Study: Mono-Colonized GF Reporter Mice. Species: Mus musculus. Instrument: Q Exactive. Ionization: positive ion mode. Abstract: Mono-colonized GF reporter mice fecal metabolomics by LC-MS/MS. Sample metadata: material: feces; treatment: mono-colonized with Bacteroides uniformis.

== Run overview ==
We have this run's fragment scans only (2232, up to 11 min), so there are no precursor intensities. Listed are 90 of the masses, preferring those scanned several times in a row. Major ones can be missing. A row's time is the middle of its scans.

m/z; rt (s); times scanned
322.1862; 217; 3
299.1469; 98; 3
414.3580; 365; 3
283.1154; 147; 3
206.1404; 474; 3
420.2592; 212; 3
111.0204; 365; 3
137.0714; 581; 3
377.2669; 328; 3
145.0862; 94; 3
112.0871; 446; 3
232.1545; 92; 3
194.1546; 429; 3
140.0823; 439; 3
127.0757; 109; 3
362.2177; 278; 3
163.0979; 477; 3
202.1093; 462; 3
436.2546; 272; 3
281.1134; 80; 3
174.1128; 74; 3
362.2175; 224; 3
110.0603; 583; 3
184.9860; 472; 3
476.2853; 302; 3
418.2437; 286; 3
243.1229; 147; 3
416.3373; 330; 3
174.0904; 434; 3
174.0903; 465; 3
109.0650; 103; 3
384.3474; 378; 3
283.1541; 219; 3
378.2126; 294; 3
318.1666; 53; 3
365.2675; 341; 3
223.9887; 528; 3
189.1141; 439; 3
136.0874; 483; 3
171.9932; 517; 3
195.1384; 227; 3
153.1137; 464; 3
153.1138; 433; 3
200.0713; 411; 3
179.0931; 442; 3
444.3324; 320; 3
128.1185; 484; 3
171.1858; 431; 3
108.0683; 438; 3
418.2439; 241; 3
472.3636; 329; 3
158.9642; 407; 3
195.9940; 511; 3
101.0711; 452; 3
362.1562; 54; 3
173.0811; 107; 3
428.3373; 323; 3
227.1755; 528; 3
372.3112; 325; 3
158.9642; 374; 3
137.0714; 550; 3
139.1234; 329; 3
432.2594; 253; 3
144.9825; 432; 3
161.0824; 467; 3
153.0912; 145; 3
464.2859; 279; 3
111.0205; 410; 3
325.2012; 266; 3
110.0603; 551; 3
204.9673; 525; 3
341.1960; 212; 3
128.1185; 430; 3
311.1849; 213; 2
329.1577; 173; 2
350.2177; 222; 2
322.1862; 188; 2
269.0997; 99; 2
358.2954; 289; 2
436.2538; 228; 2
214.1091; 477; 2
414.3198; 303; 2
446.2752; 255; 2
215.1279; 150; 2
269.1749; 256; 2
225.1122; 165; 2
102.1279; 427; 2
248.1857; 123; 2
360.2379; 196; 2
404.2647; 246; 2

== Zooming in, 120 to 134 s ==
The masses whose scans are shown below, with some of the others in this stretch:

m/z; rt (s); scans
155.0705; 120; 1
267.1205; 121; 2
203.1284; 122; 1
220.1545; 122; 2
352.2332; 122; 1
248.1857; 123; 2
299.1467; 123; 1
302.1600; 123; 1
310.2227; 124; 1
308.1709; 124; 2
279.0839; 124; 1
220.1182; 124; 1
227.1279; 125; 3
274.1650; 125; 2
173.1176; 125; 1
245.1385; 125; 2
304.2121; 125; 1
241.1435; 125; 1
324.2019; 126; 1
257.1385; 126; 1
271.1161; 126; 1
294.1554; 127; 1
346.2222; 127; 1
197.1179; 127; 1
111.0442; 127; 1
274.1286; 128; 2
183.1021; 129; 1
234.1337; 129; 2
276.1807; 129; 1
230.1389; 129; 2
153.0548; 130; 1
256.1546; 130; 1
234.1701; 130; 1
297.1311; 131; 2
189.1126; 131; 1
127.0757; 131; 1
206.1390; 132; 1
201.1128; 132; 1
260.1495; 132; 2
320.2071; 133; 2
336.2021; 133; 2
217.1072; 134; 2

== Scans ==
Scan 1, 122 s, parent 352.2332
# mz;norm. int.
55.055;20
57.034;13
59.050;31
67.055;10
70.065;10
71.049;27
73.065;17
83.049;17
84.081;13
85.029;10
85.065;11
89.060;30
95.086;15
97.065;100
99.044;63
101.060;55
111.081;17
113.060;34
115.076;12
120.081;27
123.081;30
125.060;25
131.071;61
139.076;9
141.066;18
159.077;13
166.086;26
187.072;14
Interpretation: Composition C16H34NO7+; not identified further. (p = 0.98).
Peak formulas, by exact mass: 166.086: C9H12NO2+; 139.076: C8H11O2+; 131.071: C6H11O3+; 125.060: C7H9O2+; 115.076: C6H11O2+; 113.060: C6H9O2+; 111.081: C7H11O+; 101.060: C5H9O2+; 99.044: C5H7O2+; 97.065: C6H9O+; 95.086: C7H11+; 89.060: C4H9O2+; 85.065: C5H9O+; 85.029: C4H5O2+; 83.049: C5H7O+; 73.065: C4H9O+; 71.049: C4H7O+; 67.055: C5H7+; 59.050: C3H7O+; 57.034: C3H5O+; 55.055: C4H7+

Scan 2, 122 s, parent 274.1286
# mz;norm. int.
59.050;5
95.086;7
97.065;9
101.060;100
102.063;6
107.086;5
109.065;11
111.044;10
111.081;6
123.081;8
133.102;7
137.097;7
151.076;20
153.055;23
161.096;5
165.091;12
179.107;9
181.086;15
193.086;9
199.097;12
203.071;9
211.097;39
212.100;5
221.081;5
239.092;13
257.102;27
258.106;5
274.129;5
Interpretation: Ion C12H20NO6+, likely [M+NH4]+ of C12H16O6; structure open. (p = 0.97).
Peak formulas, by exact mass: 274.129: precursor; 257.102: C12H17O6+ loss of NH3; 239.092: C12H15O5+ loss of H2O + NH3; 221.081: C12H13O4+ loss of 2 H2O + NH3; 211.097: C11H15O4+ loss of CH5NO2; 203.071: C12H11O3+; 199.097: C10H15O4+ loss of C2H5NO2; 193.086: C11H13O3+; 181.086: C10H13O3+ loss of C2H7NO3; 179.107: C11H15O2+ loss of CH5NO4; 165.091: C10H13O2+; 161.096: C11H13O+; 153.055: C8H9O3+; 151.076: C9H11O2+; 133.102: C10H13+; 111.081: C7H11O+; 111.044: C6H7O2+; 109.065: C7H9O+; 107.086: C8H11+; 101.060: C5H9O2+; 97.065: C6H9O+; 95.086: C7H11+; 59.050: C3H7O+

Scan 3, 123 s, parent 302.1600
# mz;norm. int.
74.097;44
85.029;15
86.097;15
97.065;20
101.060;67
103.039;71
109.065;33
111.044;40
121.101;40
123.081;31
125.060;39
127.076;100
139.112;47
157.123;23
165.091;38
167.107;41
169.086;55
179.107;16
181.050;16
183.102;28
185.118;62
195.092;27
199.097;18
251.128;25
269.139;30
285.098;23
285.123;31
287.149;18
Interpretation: Composition C14H24NO6+; not identified further. (p = 0.99).
Peak formulas, by exact mass: 199.097: C10H15O4+; 185.118: C10H17O3+; 183.102: C10H15O3+; 179.107: C11H15O2+; 169.086: C9H13O3+; 167.107: C10H15O2+; 165.091: C10H13O2+; 157.123: C9H17O2+; 139.112: C9H15O+; 127.076: C7H11O2+; 125.060: C7H9O2+; 111.044: C6H7O2+; 109.065: C7H9O+; 103.039: C4H7O3+; 101.060: C5H9O2+; 97.065: C6H9O+; 85.029: C4H5O2+

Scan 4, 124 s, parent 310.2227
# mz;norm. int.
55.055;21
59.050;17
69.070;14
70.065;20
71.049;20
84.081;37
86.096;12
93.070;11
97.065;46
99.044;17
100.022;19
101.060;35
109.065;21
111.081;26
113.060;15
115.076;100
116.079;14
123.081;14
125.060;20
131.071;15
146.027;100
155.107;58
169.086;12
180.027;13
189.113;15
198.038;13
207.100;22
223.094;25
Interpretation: Tentative composition C14H32NO6+. (p = 0.79).
Peak formulas, by exact mass: 169.086: C9H13O3+; 155.107: C9H15O2+; 131.071: C6H11O3+; 125.060: C7H9O2+; 115.076: C6H11O2+; 113.060: C6H9O2+; 111.081: C7H11O+; 109.065: C7H9O+; 101.060: C5H9O2+; 99.044: C5H7O2+; 97.065: C6H9O+; 93.070: C7H9+; 71.049: C4H7O+; 69.070: C5H9+; 59.050: C3H7O+; 55.055: C4H7+

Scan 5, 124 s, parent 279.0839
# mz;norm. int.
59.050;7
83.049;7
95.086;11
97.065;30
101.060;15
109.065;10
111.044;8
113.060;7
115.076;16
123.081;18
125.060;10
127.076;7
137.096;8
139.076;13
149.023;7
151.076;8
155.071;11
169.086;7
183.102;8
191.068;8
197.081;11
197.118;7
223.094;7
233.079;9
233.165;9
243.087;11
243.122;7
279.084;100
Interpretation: Comes out with scan 2, and together they fit one molecule, C12H16O6, as [M+NH4]+ there and [M+Na]+ here. That would make the ion C12H16NaO6+.
Peak formulas, by exact mass: 279.084: precursor; 243.087: C11H15O6+ loss of CHNa; 233.079: C11H14NaO4+ loss of CH2O2; 223.094: C10H16NaO4+ loss of C2O2; 197.081: C10H13O4+ loss of C2H3NaO2; 191.068: C9H12NaO3+ loss of C3H4O3; 183.102: C10H15O3+ loss of C2HNaO3; 169.086: C9H13O3+; 155.071: C8H11O3+; 151.076: C9H11O2+; 149.023: C8H5O3+; 139.076: C8H11O2+; 127.076: C7H11O2+; 125.060: C7H9O2+; 115.076: C6H11O2+; 113.060: C6H9O2+; 111.044: C6H7O2+; 109.065: C7H9O+; 101.060: C5H9O2+; 97.065: C6H9O+; 95.086: C7H11+; 83.049: C5H7O+; 59.050: C3H7O+

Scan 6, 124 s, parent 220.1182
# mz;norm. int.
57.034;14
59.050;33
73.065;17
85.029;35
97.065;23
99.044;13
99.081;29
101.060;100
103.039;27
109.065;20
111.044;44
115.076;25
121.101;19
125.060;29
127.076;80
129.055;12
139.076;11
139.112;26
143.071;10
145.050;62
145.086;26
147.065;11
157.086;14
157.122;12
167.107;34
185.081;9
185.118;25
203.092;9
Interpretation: Ion C9H18NO5+, likely [M+NH4]+ of C9H14O5; structure open. (p = 0.98).
Peak formulas, by exact mass: 203.092: C9H15O5+ loss of NH3; 185.081: C9H13O4+ loss of H2O + NH3; 157.086: C8H13O3+ loss of CH5NO2; 147.065: C6H11O4+ loss of C3H7NO; 145.086: C7H13O3+ loss of C2H5NO2; 145.050: C6H9O4+ loss of C3H9NO; 143.071: C7H11O3+ loss of C2H7NO2; 139.076: C8H11O2+; 129.055: C6H9O3+ loss of C3H9NO2; 127.076: C7H11O2+ loss of C2H7NO3; 125.060: C7H9O2+; 115.076: C6H11O2+; 111.044: C6H7O2+; 109.065: C7H9O+; 103.039: C4H7O3+; 101.060: C5H9O2+; 99.081: C6H11O+; 99.044: C5H7O2+; 97.065: C6H9O+; 85.029: C4H5O2+; 73.065: C4H9O+; 59.050: C3H7O+; 57.034: C3H5O+

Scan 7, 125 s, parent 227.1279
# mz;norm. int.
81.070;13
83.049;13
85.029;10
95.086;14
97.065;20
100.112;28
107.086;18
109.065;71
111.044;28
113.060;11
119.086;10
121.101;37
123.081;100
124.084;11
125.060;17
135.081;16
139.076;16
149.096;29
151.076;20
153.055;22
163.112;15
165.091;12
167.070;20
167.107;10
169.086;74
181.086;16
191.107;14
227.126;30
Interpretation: Composition C12H19O4+; not identified further. (p = 1.00).
Peak formulas, by exact mass: 227.126: precursor; 191.107: C12H15O2+ loss of 2 H2O; 181.086: C10H13O3+ loss of C2H6O; 169.086: C9H13O3+ loss of C3H6O; 167.107: C10H15O2+ loss of C2H4O2; 167.070: C9H11O3+ loss of C3H8O; 165.091: C10H13O2+ loss of C2H6O2; 163.112: C11H15O+ loss of CH2O2 + H2O; 153.055: C8H9O3+ loss of C4H10O; 151.076: C9H11O2+ loss of C3H8O2; 149.096: C10H13O+ loss of C2H6O3; 139.076: C8H11O2+ loss of C4H8O2; 135.081: C9H11O+ loss of C3H8O3; 125.060: C7H9O2+; 119.086: C9H11+; 113.060: C6H9O2+; 111.044: C6H7O2+; 109.065: C7H9O+; 107.086: C8H11+; 97.065: C6H9O+; 95.086: C7H11+; 85.029: C4H5O2+; 83.049: C5H7O+; 81.070: C6H9+

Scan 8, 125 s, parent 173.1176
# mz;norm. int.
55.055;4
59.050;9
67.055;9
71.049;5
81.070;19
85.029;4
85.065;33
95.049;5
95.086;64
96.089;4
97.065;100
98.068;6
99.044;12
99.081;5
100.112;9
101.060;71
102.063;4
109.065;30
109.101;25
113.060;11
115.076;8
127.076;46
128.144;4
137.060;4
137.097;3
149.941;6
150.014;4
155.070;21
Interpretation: Ion C9H17O3+, likely [M+H]+ of C9H16O3; structure open. (p = 0.87).
Peak formulas, by exact mass: 127.076: C7H11O2+ loss of C2H6O; 115.076: C6H11O2+ loss of C3H6O; 113.060: C6H9O2+ loss of C3H8O; 109.101: C8H13+ loss of CH2O2 + H2O; 109.065: C7H9O+; 101.060: C5H9O2+ loss of C4H8O; 99.081: C6H11O+ loss of C3H6O2; 99.044: C5H7O2+ loss of C4H10O; 97.065: C6H9O+ loss of C3H8O2; 95.086: C7H11+ loss of C2H6O3; 95.049: C6H7O+; 85.065: C5H9O+ loss of C4H8O2; 85.029: C4H5O2+ loss of C5H12O; 81.070: C6H9+ loss of C3H8O3; 71.049: C4H7O+; 67.055: C5H7+; 59.050: C3H7O+; 55.055: C4H7+

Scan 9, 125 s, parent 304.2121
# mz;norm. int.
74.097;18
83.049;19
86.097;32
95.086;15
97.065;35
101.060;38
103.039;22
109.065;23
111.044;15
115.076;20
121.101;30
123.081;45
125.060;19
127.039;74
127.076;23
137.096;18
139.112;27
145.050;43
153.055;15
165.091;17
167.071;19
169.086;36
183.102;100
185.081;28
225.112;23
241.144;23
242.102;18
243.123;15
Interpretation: Tentative composition C15H30NO5+. Another ion of the same compound would help confirm this. (p = 0.88).
Peak formulas, by exact mass: 241.144: C13H21O4+; 167.071: C9H11O3+; 165.091: C10H13O2+; 153.055: C8H9O3+; 145.050: C6H9O4+; 139.112: C9H15O+; 127.076: C7H11O2+; 127.039: C6H7O3+; 125.060: C7H9O2+; 115.076: C6H11O2+; 111.044: C6H7O2+; 109.065: C7H9O+; 103.039: C4H7O3+; 101.060: C5H9O2+; 97.065: C6H9O+; 95.086: C7H11+; 86.097: C5H12N+; 83.049: C5H7O+; 74.097: C4H12N+

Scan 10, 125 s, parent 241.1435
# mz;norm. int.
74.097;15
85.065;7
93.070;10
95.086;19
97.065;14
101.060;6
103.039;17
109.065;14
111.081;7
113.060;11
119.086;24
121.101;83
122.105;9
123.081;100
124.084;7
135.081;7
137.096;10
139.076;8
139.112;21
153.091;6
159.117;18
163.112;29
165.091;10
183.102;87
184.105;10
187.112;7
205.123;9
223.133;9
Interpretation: Composition C13H21O4+; not identified further. (p = 0.96).
Peak formulas, by exact mass: 223.133: C13H19O3+ loss of H2O; 205.123: C13H17O2+ loss of 2 H2O; 187.112: C13H15O+ loss of 3 H2O; 183.102: C10H15O3+ loss of C3H6O; 165.091: C10H13O2+ loss of C3H8O2; 163.112: C11H15O+ loss of C2H6O3; 159.117: C12H15+; 153.091: C9H13O2+ loss of C4H8O2; 139.112: C9H15O+; 139.076: C8H11O2+; 135.081: C9H11O+; 119.086: C9H11+; 113.060: C6H9O2+; 111.081: C7H11O+; 109.065: C7H9O+; 103.039: C4H7O3+; 101.060: C5H9O2+; 97.065: C6H9O+; 95.086: C7H11+; 93.070: C7H9+; 85.065: C5H9O+

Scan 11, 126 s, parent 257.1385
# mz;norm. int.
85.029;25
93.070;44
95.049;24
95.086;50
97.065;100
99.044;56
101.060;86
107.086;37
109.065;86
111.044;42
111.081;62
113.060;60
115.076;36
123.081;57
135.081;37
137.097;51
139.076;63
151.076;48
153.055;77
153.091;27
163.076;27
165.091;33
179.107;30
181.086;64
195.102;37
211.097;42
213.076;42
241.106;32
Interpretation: Composition C13H21O5+; not identified further. (p = 0.96).
Peak formulas, by exact mass: 213.076: C10H13O5+ loss of C3H8; 211.097: C11H15O4+ loss of C2H6O; 195.102: C11H15O3+ loss of C2H6O2; 181.086: C10H13O3+ loss of C3H8O2; 179.107: C11H15O2+ loss of C2H6O3; 165.091: C10H13O2+ loss of C3H8O3; 163.076: C10H11O2+; 153.091: C9H13O2+; 153.055: C8H9O3+; 151.076: C9H11O2+; 139.076: C8H11O2+; 135.081: C9H11O+; 115.076: C6H11O2+; 113.060: C6H9O2+; 111.081: C7H11O+; 111.044: C6H7O2+; 109.065: C7H9O+; 107.086: C8H11+; 101.060: C5H9O2+; 99.044: C5H7O2+; 97.065: C6H9O+; 95.086: C7H11+; 95.049: C6H7O+; 93.070: C7H9+; 85.029: C4H5O2+

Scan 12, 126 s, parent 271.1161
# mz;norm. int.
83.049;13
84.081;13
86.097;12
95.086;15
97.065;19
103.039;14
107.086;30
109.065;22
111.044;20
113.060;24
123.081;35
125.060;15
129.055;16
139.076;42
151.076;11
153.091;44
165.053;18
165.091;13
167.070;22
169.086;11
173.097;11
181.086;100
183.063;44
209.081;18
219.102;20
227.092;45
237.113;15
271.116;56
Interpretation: Fragments with one fitting formula: 129.055 C6H9O3+, 113.060 C6H9O2+, 111.044 C6H7O2+, 109.065 C7H9O+, 107.086 C8H11+, 103.039 C4H7O3+, 97.065 C6H9O+, 95.086 C7H11+, 86.097 C5H12N+, 84.081 C5H10N+, 83.049 C5H7O+. No confident formula. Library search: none.

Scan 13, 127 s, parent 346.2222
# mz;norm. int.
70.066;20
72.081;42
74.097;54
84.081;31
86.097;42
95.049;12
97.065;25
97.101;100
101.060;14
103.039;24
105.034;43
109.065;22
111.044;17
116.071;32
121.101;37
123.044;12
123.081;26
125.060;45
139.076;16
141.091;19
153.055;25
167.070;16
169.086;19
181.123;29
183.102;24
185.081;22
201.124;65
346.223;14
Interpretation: Tentative composition C17H32NO6+. Another ion of the same compound would help confirm this. (p = 0.86).
Peak formulas, by exact mass: 346.223: precursor; 185.081: C9H13O4+; 183.102: C10H15O3+; 181.123: C11H17O2+; 169.086: C9H13O3+; 167.070: C9H11O3+; 153.055: C8H9O3+; 141.091: C8H13O2+; 139.076: C8H11O2+; 125.060: C7H9O2+; 123.044: C7H7O2+; 116.071: C5H10NO2+; 111.044: C6H7O2+; 109.065: C7H9O+; 105.034: C7H5O+; 103.039: C4H7O3+; 101.060: C5H9O2+; 97.101: C7H13+; 97.065: C6H9O+; 95.049: C6H7O+; 86.097: C5H12N+; 84.081: C5H10N+; 74.097: C4H12N+; 72.081: C4H10N+; 70.066: C4H8N+

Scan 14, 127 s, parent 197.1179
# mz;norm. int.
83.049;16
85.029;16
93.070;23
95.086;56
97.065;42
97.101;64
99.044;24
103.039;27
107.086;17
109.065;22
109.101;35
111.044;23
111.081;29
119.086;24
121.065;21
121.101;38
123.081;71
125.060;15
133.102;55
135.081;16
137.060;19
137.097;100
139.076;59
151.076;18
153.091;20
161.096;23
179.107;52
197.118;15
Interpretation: Composition C11H17O3+; not identified further. (p = 0.99).
Peak formulas, by exact mass: 197.118: precursor; 179.107: C11H15O2+ loss of H2O; 161.096: C11H13O+ loss of 2 H2O; 153.091: C9H13O2+ loss of C2H4O; 151.076: C9H11O2+ loss of C2H6O; 139.076: C8H11O2+ loss of C3H6O; 137.060: C8H9O2+ loss of C3H8O; 135.081: C9H11O+ loss of C2H6O2; 133.102: C10H13+ loss of CH2O2 + H2O; 125.060: C7H9O2+ loss of C4H8O; 121.065: C8H9O+ loss of C3H8O2; 119.086: C9H11+ loss of C2H6O3; 111.081: C7H11O+ loss of C4H6O2; 111.044: C6H7O2+ loss of C5H10O; 109.101: C8H13+ loss of C3H4O3; 109.065: C7H9O+ loss of C4H8O2; 107.086: C8H11+ loss of C3H6O3; 103.039: C4H7O3+ loss of C7H10; 99.044: C5H7O2+ loss of C6H10O; 97.101: C7H13+; 97.065: C6H9O+; 95.086: C7H11+; 93.070: C7H9+; 85.029: C4H5O2+; 83.049: C5H7O+

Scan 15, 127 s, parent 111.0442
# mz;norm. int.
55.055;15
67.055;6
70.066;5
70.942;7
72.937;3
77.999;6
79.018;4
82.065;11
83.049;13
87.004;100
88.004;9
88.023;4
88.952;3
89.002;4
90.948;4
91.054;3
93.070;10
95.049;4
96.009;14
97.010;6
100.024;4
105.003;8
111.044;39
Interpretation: Ion C6H7O2+, likely [M+H]+ of C6H6O2; structure open.

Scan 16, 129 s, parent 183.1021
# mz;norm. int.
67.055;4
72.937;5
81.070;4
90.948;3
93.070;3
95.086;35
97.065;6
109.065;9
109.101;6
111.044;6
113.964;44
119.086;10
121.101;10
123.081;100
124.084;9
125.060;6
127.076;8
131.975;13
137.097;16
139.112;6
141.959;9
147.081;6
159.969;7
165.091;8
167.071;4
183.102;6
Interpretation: Ion C10H15O3+, likely [M+H]+ of C10H14O3; structure open. (p = 0.78).
Peak formulas, by exact mass: 183.102: precursor; 165.091: C10H13O2+ loss of H2O; 147.081: C10H11O+ loss of 2 H2O; 139.112: C9H15O+ loss of CO2; 127.076: C7H11O2+ loss of C3H4O; 125.060: C7H9O2+ loss of C3H6O; 119.086: C9H11+ loss of CH2O2 + H2O; 111.044: C6H7O2+ loss of C4H8O; 109.101: C8H13+ loss of C2H2O3; 109.065: C7H9O+ loss of C3H6O2; 97.065: C6H9O+ loss of C4H6O2; 95.086: C7H11+ loss of C3H4O3; 67.055: C5H7+

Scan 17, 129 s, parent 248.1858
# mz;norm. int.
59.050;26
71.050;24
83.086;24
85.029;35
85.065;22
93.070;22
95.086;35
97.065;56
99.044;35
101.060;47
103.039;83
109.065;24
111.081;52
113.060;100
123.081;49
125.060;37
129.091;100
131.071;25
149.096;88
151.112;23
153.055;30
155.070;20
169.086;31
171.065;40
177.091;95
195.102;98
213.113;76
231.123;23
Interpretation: Tentative composition C12H26NO4+. This spectrum alone may not be enough to confirm it. (p = 0.64).
Peak formulas, by exact mass: 151.112: C10H15O+; 149.096: C10H13O+; 131.071: C6H11O3+; 129.091: C7H13O2+; 125.060: C7H9O2+; 113.060: C6H9O2+; 111.081: C7H11O+; 109.065: C7H9O+; 103.039: C4H7O3+; 101.060: C5H9O2+; 99.044: C5H7O2+; 97.065: C6H9O+; 95.086: C7H11+; 93.070: C7H9+; 85.065: C5H9O+; 85.029: C4H5O2+; 83.086: C6H11+; 71.050: C4H7O+; 59.050: C3H7O+

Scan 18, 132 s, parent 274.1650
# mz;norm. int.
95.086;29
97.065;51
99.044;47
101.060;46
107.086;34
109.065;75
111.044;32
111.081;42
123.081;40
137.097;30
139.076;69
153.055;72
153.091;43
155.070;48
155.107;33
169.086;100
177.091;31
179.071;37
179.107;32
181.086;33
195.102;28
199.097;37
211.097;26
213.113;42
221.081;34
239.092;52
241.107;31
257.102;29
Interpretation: Tentative composition C13H24NO5+. (p = 0.88).
Peak formulas, by exact mass: 213.113: C11H17O4+ loss of C2H7NO; 211.097: C11H15O4+; 199.097: C10H15O4+ loss of C3H9NO; 195.102: C11H15O3+; 181.086: C10H13O3+; 179.107: C11H15O2+; 179.071: C10H11O3+; 177.091: C11H13O2+; 169.086: C9H13O3+; 155.107: C9H15O2+; 155.070: C8H11O3+; 153.091: C9H13O2+; 139.076: C8H11O2+; 111.081: C7H11O+; 111.044: C6H7O2+; 109.065: C7H9O+; 107.086: C8H11+; 101.060: C5H9O2+; 99.044: C5H7O2+; 97.065: C6H9O+; 95.086: C7H11+

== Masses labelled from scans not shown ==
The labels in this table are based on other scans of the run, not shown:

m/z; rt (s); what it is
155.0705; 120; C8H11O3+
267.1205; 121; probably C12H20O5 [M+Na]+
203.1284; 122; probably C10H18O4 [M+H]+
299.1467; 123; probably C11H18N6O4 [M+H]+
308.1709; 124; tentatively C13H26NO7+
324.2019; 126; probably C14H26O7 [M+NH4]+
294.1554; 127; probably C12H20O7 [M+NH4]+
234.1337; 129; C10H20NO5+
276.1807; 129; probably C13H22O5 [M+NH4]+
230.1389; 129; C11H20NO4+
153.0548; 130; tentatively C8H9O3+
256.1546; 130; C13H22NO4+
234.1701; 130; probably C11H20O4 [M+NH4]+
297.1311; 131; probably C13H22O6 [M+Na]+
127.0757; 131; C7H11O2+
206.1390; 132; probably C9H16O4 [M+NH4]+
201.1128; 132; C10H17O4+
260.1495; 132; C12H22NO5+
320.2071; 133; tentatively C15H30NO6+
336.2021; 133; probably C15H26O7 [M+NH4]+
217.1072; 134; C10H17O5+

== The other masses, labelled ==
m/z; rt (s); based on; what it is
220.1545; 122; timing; probably [M+NH4]+ of the molecule that gives 203.1284 (C10H18O4)
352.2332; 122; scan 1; C16H34NO7+
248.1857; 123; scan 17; tentatively C12H26NO4+
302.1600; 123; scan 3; C14H24NO6+
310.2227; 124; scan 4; tentatively C14H32NO6+
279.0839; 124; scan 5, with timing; probably [M+Na]+ of the molecule that gives 274.1286 (C12H16O6)
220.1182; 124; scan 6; probably C9H14O5 [M+NH4]+
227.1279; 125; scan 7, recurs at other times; C12H19O4+ (perhaps background, or a peak's tail)
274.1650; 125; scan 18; tentatively C13H24NO5+
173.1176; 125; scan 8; probably C9H16O3 [M+H]+
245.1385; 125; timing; probably [M+H]+ of the molecule that gives 267.1205 (C12H20O5)
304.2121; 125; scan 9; tentatively C15H30NO5+
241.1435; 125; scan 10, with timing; probably [M+H-H2O]+ of the molecule that gives 276.1807 (C13H22O5)
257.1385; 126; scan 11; C13H21O5+
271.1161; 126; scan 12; unknown
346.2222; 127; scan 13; tentatively C17H32NO6+
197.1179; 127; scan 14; C11H17O3+
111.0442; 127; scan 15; probably C6H6O2 [M+H]+
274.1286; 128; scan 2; probably C12H16O6 [M+NH4]+
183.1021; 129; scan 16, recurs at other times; probably C10H14O3 [M+H]+ (perhaps background, or a peak's tail)
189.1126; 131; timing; probably [M+H]+ of the molecule that gives 206.1390 (C9H16O4)

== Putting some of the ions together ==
- At 121 s, 2 masses probably come from one molecule, C12H20O5: 267.1205 [M+Na]+ and 245.1385 [M+H]+.
- At 122 s, 2 masses probably come from one molecule, C10H18O4: 203.1284 [M+H]+ and 220.1545 [M+NH4]+.
- At 128 s, 2 masses probably come from one molecule, C12H16O6: 274.1286 [M+NH4]+ and 279.0839 [M+Na]+.
- At 129 s, 2 masses probably come from one molecule, C13H22O5: 276.1807 [M+NH4]+ and 241.1435 [M+H-H2O]+.
- At 132 s, 2 masses probably come from one molecule, C9H16O4: 206.1390 [M+NH4]+ and 189.1126 [M+H]+.